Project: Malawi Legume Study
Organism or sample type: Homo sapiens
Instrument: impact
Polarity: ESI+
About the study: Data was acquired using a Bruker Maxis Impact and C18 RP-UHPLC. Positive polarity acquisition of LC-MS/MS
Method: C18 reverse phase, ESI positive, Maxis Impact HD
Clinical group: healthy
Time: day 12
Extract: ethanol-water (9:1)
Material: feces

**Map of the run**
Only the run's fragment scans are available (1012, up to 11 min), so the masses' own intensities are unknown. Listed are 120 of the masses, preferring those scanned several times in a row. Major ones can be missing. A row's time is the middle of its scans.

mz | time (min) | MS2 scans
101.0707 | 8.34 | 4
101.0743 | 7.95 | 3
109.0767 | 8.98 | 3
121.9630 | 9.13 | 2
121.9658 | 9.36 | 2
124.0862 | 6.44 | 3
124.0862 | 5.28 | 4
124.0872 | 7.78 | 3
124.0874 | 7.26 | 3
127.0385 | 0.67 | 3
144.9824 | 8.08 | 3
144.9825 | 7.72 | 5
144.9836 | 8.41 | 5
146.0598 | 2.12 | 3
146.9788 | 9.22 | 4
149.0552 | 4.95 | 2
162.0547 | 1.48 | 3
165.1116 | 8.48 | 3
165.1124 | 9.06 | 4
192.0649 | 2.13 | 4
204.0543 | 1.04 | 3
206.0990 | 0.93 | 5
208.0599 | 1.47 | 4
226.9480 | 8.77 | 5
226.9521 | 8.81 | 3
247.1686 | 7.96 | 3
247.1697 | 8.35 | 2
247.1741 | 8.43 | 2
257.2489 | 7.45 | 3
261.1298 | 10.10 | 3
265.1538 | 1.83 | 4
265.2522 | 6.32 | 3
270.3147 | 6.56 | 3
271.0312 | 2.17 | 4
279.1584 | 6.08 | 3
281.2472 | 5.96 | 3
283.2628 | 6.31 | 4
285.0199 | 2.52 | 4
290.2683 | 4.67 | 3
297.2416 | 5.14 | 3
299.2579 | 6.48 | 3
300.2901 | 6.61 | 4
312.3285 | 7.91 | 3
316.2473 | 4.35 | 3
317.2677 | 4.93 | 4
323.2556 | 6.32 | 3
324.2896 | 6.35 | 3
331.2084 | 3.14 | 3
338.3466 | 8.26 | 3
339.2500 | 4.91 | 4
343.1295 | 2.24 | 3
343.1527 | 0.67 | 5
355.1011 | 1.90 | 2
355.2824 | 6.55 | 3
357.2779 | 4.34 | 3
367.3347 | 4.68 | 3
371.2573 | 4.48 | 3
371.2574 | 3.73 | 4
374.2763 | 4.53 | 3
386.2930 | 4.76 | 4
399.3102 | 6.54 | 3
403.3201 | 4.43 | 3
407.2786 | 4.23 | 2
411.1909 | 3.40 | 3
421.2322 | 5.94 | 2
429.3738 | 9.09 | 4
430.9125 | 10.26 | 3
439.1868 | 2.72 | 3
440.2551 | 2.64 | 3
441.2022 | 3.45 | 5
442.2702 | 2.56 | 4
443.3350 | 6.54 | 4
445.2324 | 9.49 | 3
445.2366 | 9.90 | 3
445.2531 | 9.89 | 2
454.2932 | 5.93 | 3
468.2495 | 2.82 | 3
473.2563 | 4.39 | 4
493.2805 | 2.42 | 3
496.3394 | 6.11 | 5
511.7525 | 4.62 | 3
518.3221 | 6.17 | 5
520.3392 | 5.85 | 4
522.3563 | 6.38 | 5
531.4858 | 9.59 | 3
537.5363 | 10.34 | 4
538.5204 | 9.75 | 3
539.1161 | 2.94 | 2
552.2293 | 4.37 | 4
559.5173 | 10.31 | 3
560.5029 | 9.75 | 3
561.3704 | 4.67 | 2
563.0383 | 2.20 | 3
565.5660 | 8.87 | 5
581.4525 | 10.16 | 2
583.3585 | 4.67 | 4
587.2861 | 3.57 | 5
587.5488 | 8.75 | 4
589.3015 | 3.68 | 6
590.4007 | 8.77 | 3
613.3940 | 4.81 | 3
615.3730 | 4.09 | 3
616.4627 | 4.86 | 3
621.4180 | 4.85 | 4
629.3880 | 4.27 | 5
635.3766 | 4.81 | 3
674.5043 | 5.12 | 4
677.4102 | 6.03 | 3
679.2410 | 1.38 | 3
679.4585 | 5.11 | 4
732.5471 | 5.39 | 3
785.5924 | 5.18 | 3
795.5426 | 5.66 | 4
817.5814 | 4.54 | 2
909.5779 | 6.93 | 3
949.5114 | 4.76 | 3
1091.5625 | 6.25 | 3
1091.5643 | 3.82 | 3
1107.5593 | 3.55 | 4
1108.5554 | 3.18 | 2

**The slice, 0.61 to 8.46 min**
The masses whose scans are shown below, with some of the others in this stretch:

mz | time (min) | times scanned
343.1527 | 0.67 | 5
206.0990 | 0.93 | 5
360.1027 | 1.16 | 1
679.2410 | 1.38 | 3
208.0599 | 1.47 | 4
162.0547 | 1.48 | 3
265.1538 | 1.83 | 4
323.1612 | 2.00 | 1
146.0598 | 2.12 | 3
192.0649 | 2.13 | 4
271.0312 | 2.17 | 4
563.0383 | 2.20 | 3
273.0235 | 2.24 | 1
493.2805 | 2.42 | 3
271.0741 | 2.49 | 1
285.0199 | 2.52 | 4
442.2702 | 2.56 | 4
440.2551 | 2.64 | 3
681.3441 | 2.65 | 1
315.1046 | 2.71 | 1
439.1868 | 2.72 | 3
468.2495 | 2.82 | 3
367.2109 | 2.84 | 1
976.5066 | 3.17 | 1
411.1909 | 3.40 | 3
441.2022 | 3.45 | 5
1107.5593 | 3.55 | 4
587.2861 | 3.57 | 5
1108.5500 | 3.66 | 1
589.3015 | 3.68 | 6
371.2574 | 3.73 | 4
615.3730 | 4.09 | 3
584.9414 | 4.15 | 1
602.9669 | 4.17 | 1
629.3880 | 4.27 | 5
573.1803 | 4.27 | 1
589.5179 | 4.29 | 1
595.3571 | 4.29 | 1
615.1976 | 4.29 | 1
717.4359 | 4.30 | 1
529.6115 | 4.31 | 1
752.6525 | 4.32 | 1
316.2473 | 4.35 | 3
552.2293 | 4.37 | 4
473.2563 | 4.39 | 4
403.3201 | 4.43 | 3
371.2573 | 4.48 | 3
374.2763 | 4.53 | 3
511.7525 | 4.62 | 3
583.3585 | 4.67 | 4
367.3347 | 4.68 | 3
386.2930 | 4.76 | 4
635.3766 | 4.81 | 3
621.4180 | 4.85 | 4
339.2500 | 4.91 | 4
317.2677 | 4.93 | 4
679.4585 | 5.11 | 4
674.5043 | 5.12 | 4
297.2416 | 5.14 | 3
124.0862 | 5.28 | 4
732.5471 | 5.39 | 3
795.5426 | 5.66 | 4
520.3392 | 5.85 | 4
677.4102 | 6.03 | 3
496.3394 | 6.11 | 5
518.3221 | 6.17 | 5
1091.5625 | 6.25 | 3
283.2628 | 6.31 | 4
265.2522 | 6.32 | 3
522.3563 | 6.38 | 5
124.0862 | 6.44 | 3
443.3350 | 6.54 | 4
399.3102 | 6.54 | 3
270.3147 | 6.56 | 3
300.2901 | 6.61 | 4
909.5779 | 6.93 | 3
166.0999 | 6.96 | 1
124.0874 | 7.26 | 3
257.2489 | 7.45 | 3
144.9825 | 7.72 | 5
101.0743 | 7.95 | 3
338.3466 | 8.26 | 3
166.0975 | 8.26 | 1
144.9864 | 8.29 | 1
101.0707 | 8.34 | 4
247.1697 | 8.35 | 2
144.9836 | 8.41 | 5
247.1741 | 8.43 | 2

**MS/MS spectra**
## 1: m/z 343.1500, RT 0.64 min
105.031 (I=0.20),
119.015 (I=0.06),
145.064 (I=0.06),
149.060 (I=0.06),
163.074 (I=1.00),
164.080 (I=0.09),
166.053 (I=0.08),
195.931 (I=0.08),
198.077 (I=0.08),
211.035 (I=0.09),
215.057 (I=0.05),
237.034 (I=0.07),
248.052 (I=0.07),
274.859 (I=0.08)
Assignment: Candidate ion formulas, none certain: C15H23N2O7+, score 0.11.

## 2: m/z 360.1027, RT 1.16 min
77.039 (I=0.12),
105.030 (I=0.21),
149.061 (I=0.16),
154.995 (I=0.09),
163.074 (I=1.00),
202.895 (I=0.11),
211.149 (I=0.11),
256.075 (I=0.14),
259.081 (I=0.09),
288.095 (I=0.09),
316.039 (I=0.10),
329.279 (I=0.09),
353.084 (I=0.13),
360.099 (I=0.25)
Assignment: Small ions: 77.039 C6H5+. Candidate ion formulas, none certain: C17H18N3O4S+, score 0.17.

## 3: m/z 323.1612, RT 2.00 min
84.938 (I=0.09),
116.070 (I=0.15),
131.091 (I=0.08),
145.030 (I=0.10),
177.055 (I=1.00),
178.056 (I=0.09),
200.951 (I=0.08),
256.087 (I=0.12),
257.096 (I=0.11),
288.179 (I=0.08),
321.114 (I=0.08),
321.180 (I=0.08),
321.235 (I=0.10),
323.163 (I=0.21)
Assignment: Tentative composition C16H23N2O5+.
Annotated peaks: 323.163: C16H23N2O5+ precursor; 177.055: C10H9O3+; 145.030: C9H5O2+; 116.070: C5H10NO2+

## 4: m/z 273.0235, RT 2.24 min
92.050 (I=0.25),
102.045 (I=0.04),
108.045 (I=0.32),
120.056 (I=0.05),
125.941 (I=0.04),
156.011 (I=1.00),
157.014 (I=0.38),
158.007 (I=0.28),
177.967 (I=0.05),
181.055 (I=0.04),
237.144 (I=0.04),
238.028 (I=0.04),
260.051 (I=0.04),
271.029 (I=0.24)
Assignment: Not annotated.

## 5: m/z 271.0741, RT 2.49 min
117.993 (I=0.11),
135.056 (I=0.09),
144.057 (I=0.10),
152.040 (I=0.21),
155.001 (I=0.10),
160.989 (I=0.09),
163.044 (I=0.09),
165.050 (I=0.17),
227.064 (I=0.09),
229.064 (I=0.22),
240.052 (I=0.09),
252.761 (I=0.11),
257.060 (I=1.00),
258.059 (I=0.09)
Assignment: Losses from the precursor: C2H2O to 229.064. Candidate ion formulas, none certain: C11H15N2O4S+, score 0.09.

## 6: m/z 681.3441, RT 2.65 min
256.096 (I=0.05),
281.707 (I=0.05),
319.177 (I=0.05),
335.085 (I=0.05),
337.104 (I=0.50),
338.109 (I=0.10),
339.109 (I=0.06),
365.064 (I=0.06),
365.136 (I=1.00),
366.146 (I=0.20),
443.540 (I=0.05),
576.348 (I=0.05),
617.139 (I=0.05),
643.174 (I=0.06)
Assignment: Candidate ion formulas, none certain: C42H49O8+, score 0.15.

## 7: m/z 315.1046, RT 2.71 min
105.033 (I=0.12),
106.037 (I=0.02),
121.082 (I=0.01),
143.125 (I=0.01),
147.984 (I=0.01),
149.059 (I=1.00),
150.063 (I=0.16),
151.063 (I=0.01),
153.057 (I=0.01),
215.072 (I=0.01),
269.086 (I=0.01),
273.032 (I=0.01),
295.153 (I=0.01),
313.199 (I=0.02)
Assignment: No confident match or formula.

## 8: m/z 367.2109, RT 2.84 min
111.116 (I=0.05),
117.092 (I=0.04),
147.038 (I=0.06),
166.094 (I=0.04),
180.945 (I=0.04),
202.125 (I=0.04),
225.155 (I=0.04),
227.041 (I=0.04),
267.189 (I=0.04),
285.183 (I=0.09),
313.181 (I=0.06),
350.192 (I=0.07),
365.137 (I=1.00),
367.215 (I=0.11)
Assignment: Tentative composition C20H31O6+. A better scan would help confirm this. Much of the strong signal is not assigned to this ion.

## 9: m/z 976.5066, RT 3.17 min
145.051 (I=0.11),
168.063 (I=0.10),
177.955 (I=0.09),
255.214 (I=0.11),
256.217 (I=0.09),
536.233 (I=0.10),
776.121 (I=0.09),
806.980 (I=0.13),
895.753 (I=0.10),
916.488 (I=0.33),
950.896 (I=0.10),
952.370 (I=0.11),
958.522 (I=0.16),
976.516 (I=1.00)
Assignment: Tentative composition C47H78NO20+. A better scan would help confirm this.

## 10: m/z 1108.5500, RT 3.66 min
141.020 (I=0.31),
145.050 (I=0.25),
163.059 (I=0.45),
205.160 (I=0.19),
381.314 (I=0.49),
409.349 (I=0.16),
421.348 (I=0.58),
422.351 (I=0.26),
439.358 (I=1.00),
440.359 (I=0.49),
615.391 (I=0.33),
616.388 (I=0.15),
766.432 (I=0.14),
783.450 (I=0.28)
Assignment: The ion is C52H86NO24+.
Annotated peaks: 783.450: C41H67O14+; 766.432: C40H64NO13+; 439.358: C30H47O2+; 421.348: C30H45O+; 409.349: C29H45O+; 381.314: C27H41O+; 205.160: C14H21O+; 145.050: C6H9O4+

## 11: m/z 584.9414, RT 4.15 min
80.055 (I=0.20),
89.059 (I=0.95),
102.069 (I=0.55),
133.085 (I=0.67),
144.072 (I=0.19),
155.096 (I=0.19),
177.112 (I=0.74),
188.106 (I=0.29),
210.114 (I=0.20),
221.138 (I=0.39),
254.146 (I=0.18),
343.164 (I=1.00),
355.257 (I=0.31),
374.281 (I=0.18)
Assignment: Small ions: 89.059 C4H9O2+. Commonly read as 89.059 (polyethylene glycol unit), though other structures fit.

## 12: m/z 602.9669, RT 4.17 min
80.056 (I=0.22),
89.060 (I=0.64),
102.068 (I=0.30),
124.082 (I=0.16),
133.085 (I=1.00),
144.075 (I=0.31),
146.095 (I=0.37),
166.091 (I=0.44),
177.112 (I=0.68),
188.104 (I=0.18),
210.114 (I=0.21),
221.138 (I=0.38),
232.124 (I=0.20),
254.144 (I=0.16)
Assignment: Small ions: 89.060 C4H9O2+. Commonly read as 89.060 (polyethylene glycol unit), though other structures fit.

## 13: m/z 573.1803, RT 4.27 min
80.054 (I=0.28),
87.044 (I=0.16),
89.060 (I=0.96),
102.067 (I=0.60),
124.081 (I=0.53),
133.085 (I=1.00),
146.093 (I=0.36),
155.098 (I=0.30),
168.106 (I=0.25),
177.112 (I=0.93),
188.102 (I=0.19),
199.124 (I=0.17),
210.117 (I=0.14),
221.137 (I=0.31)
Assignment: Small ions: 89.060 C4H9O2+, 87.044 C4H7O2+. Commonly read as 89.060 (polyethylene glycol unit), though other structures fit.

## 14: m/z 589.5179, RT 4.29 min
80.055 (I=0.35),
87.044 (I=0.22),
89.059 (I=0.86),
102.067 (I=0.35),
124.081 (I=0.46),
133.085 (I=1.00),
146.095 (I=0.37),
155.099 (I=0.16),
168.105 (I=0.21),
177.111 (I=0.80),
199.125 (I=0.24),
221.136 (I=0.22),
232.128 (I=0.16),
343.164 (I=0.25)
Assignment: Small ions: 89.059 C4H9O2+, 87.044 C4H7O2+. Commonly read as 89.059 (polyethylene glycol unit), though other structures fit.

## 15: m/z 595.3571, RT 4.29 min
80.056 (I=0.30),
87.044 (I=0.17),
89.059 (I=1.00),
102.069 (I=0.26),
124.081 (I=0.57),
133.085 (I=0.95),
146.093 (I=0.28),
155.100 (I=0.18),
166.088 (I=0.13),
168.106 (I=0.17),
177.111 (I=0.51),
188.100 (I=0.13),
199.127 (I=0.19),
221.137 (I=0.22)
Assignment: Small ions: 166.088 C9H12NO2+, 89.059 C4H9O2+, 87.044 C4H7O2+. Commonly read as 89.059 (polyethylene glycol unit), though other structures fit.

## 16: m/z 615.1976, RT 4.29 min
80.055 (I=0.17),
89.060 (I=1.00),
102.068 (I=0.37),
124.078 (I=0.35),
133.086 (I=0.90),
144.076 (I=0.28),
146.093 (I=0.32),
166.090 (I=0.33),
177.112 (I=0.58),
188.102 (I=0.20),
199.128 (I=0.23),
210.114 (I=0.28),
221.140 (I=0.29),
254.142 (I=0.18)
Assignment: Small ions: 144.076 C5H10N3O2+, 89.060 C4H9O2+. Commonly read as 89.060 (polyethylene glycol unit), though other structures fit.

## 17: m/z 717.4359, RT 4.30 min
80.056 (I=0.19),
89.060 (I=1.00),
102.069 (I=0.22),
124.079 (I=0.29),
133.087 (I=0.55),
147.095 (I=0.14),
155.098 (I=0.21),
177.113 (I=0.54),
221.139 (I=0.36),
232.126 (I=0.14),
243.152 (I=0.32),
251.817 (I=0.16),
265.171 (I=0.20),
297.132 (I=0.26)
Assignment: Small ions: 133.087 C6H13O3+, 89.060 C4H9O2+. Commonly read as 133.087 (polyethylene glycol unit), 89.060 (polyethylene glycol unit), though other structures fit.

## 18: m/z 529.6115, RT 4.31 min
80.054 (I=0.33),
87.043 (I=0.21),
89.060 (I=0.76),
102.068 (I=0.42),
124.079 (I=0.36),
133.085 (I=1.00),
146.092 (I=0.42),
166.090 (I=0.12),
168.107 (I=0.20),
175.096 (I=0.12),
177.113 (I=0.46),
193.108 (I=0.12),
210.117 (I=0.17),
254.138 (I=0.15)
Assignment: Small ions: 89.060 C4H9O2+, 87.043 C4H7O2+. Commonly read as 89.060 (polyethylene glycol unit), though other structures fit.

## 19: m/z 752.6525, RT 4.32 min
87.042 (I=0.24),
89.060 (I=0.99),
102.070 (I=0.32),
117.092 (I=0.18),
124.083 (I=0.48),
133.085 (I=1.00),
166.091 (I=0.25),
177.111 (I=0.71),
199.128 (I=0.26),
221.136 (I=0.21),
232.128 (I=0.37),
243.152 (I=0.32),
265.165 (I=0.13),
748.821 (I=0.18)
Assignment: Small ions: 117.092 C6H13O2+, 89.060 C4H9O2+. Commonly read as 89.060 (polyethylene glycol unit), though other structures fit.

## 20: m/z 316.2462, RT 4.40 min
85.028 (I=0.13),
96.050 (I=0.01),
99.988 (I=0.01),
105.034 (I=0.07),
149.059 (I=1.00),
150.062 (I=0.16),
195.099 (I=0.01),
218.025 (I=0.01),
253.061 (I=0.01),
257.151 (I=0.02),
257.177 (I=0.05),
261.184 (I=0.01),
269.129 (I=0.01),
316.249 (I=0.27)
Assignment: Tentative composition C17H34NO4+. A better scan would help confirm this.
Annotated peaks: 316.249: C17H34NO4+ precursor; 257.177: C14H25O4+ (loss of C3H9N); 149.059: C9H9O2+; 105.034: C7H5O+; 85.028: C4H5O2+

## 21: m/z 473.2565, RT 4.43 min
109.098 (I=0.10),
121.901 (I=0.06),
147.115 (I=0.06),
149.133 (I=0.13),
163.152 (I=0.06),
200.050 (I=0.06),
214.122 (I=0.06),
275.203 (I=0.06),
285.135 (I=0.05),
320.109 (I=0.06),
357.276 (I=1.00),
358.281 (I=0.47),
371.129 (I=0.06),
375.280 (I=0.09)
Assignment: C24H41O7S+; most likely C24H40O7S as [M+H]+. No structure assigned. Much of the strong signal is not assigned to this ion.

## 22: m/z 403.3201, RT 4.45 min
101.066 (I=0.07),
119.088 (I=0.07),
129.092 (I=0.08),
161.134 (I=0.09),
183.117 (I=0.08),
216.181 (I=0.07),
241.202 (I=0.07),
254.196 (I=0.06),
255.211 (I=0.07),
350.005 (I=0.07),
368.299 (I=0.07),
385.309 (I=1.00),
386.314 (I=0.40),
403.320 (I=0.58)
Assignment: C26H43O3+; most likely C26H42O3 as [M+H]+. No structure assigned.
Annotated peaks: 403.320: C26H43O3+ precursor; 385.309: C26H41O2+ (loss of H2O); 255.211: C19H27+; 183.117: C14H15+; 129.092: C7H13O2+

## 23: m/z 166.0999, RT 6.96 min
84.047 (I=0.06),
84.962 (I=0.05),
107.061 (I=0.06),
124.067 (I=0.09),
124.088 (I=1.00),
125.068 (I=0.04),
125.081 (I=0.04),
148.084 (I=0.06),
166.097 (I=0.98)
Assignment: C8H12N3O+; most likely C8H11N3O as [M+H]+. No structure assigned.

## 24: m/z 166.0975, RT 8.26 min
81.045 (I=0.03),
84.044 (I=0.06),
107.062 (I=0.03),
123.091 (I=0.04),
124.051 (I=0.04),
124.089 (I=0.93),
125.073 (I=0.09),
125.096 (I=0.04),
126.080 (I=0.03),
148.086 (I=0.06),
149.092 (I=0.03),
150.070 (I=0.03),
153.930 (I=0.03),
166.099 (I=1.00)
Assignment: C8H12N3O+; most likely C8H11N3O as [M+H]+. No structure assigned.

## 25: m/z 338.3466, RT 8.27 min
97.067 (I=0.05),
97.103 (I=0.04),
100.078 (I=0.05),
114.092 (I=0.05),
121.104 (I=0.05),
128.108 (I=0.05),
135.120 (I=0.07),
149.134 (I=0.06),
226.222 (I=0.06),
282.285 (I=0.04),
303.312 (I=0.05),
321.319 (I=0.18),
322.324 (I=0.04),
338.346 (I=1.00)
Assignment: Losses from the precursor: NH3 to 321.319, C4H8 to 282.285. Small ions: 128.108 C7H14NO+, 114.092 C6H12NO+.

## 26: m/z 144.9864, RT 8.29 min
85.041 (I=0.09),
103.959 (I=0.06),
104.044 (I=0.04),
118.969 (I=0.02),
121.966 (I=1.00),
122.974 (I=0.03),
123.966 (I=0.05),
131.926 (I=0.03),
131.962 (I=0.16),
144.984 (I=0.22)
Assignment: Reads as inorganic or metal-containing ion.

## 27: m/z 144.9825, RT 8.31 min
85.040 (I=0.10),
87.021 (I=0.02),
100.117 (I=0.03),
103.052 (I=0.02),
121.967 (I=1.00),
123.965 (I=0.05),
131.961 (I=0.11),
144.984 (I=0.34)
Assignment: Reads as inorganic or metal-containing ion.

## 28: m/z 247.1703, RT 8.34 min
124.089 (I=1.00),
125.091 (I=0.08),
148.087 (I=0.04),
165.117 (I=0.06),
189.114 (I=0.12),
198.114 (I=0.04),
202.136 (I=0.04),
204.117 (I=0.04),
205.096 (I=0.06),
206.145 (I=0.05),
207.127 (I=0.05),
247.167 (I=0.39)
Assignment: Tentative composition C16H23O2+. A better scan would help confirm this.

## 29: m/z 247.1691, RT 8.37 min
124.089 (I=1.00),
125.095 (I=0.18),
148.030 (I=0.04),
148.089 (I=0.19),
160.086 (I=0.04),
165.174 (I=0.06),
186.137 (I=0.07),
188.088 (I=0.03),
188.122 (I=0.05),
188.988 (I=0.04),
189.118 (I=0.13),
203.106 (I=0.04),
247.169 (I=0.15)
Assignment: Tentative composition C16H23O2+. A better scan would help confirm this.

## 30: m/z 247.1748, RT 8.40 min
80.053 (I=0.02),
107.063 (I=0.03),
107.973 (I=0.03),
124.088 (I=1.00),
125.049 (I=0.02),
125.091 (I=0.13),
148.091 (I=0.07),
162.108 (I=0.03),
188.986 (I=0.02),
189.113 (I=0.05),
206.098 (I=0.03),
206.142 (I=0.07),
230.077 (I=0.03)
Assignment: Possibly a dimer of the ion at 124.088. Candidate ion formulas, none certain: C13H27O2S+, score 0.12.

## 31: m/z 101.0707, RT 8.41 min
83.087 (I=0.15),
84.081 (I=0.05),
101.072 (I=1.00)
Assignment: Tentative composition C4H9N2O+.

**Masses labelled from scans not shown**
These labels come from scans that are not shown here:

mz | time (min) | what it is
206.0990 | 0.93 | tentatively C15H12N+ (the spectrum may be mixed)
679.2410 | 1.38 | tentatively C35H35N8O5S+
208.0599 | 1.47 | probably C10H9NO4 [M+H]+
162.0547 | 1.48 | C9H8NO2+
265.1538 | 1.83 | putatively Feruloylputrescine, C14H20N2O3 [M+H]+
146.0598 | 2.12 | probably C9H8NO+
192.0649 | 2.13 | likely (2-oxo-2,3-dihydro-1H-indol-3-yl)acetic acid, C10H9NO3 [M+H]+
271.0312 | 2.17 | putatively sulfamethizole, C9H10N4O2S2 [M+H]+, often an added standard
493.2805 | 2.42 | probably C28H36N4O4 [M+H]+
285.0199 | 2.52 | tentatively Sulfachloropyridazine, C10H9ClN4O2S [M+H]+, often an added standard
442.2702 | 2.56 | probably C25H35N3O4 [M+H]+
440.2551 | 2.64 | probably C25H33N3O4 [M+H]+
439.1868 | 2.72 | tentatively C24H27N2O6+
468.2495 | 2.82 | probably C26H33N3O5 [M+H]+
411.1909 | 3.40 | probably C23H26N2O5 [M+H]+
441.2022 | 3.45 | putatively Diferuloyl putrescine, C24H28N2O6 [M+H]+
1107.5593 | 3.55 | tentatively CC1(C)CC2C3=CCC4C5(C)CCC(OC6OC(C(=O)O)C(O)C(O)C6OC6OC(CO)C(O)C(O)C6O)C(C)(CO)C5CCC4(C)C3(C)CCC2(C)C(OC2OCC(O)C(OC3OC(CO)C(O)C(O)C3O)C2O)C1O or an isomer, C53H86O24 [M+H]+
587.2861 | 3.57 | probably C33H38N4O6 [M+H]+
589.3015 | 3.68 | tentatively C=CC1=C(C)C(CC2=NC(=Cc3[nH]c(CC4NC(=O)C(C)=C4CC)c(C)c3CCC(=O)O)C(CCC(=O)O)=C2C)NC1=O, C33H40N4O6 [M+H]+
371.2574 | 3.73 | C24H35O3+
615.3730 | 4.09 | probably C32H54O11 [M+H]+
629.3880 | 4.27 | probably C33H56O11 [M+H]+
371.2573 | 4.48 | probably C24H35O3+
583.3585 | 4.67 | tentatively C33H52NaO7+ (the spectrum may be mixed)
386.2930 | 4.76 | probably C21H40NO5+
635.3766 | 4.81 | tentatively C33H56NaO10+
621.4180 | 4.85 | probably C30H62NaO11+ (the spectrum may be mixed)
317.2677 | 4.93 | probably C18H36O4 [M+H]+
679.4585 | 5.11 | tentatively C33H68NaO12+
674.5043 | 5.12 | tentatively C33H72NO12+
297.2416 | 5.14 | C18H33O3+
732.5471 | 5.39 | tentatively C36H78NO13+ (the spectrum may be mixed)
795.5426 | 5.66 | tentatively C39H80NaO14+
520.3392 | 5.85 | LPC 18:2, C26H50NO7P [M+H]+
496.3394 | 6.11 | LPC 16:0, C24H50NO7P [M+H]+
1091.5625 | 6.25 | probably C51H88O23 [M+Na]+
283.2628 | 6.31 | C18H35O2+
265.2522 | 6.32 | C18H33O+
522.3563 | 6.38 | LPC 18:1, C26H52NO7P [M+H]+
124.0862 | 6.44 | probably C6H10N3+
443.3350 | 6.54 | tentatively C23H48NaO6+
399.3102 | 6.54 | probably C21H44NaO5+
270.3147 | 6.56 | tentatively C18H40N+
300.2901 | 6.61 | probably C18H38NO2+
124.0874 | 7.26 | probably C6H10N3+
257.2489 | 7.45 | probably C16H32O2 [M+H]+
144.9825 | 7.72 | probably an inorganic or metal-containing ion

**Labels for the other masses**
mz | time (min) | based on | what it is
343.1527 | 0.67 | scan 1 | unlabelled
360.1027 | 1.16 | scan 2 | unlabelled
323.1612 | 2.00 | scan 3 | tentatively C16H23N2O5+
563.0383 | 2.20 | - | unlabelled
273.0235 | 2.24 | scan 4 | unlabelled
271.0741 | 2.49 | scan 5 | unlabelled
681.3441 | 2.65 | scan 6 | unlabelled
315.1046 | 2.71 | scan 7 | unlabelled
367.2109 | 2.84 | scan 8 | tentatively C20H31O6+ (the spectrum may be mixed)
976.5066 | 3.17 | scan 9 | tentatively C47H78NO20+
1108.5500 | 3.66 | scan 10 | C52H86NO24+
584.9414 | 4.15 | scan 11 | unlabelled
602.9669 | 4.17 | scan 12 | unlabelled
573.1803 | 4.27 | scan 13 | unlabelled
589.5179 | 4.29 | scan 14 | unlabelled
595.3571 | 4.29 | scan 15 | unlabelled
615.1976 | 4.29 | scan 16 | unlabelled
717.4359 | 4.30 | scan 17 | unlabelled
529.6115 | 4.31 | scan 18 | unlabelled
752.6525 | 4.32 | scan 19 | unlabelled
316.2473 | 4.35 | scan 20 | tentatively C17H34NO4+
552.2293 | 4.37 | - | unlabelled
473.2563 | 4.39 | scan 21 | probably C24H40O7S [M+H]+ (the spectrum may be mixed)
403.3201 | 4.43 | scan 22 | probably C26H42O3 [M+H]+
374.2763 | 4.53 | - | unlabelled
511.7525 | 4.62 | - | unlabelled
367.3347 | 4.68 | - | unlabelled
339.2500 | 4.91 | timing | probably [M+Na]+ of the molecule that gives 317.2677 (C18H36O4)
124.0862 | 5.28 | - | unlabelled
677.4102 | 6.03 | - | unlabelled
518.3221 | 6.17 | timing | probably [M+Na]+ of the molecule that gives 496.3394 (LPC 16:0)
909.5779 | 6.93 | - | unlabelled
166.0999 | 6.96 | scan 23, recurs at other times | probably C8H11N3O [M+H]+ (perhaps background, or a peak's tail)
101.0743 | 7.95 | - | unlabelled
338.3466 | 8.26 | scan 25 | unlabelled
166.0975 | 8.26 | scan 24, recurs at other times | probably C8H11N3O [M+H]+ (perhaps background, or a peak's tail)
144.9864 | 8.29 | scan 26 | probably an inorganic or metal-containing ion
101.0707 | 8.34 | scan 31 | tentatively C4H9N2O+
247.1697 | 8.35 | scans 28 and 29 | tentatively C16H23O2+
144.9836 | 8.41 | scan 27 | probably an inorganic or metal-containing ion
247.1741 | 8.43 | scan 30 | unlabelled

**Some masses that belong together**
- At 4.93 min, 2 masses probably come from one molecule, C18H36O4: 317.2677 [M+H]+ and 339.2500 [M+Na]+.
- At 6.11 min, 2 masses probably come from one molecule, LPC 16:0 (C24H50NO7P): 496.3394 [M+H]+ and 518.3221 [M+Na]+.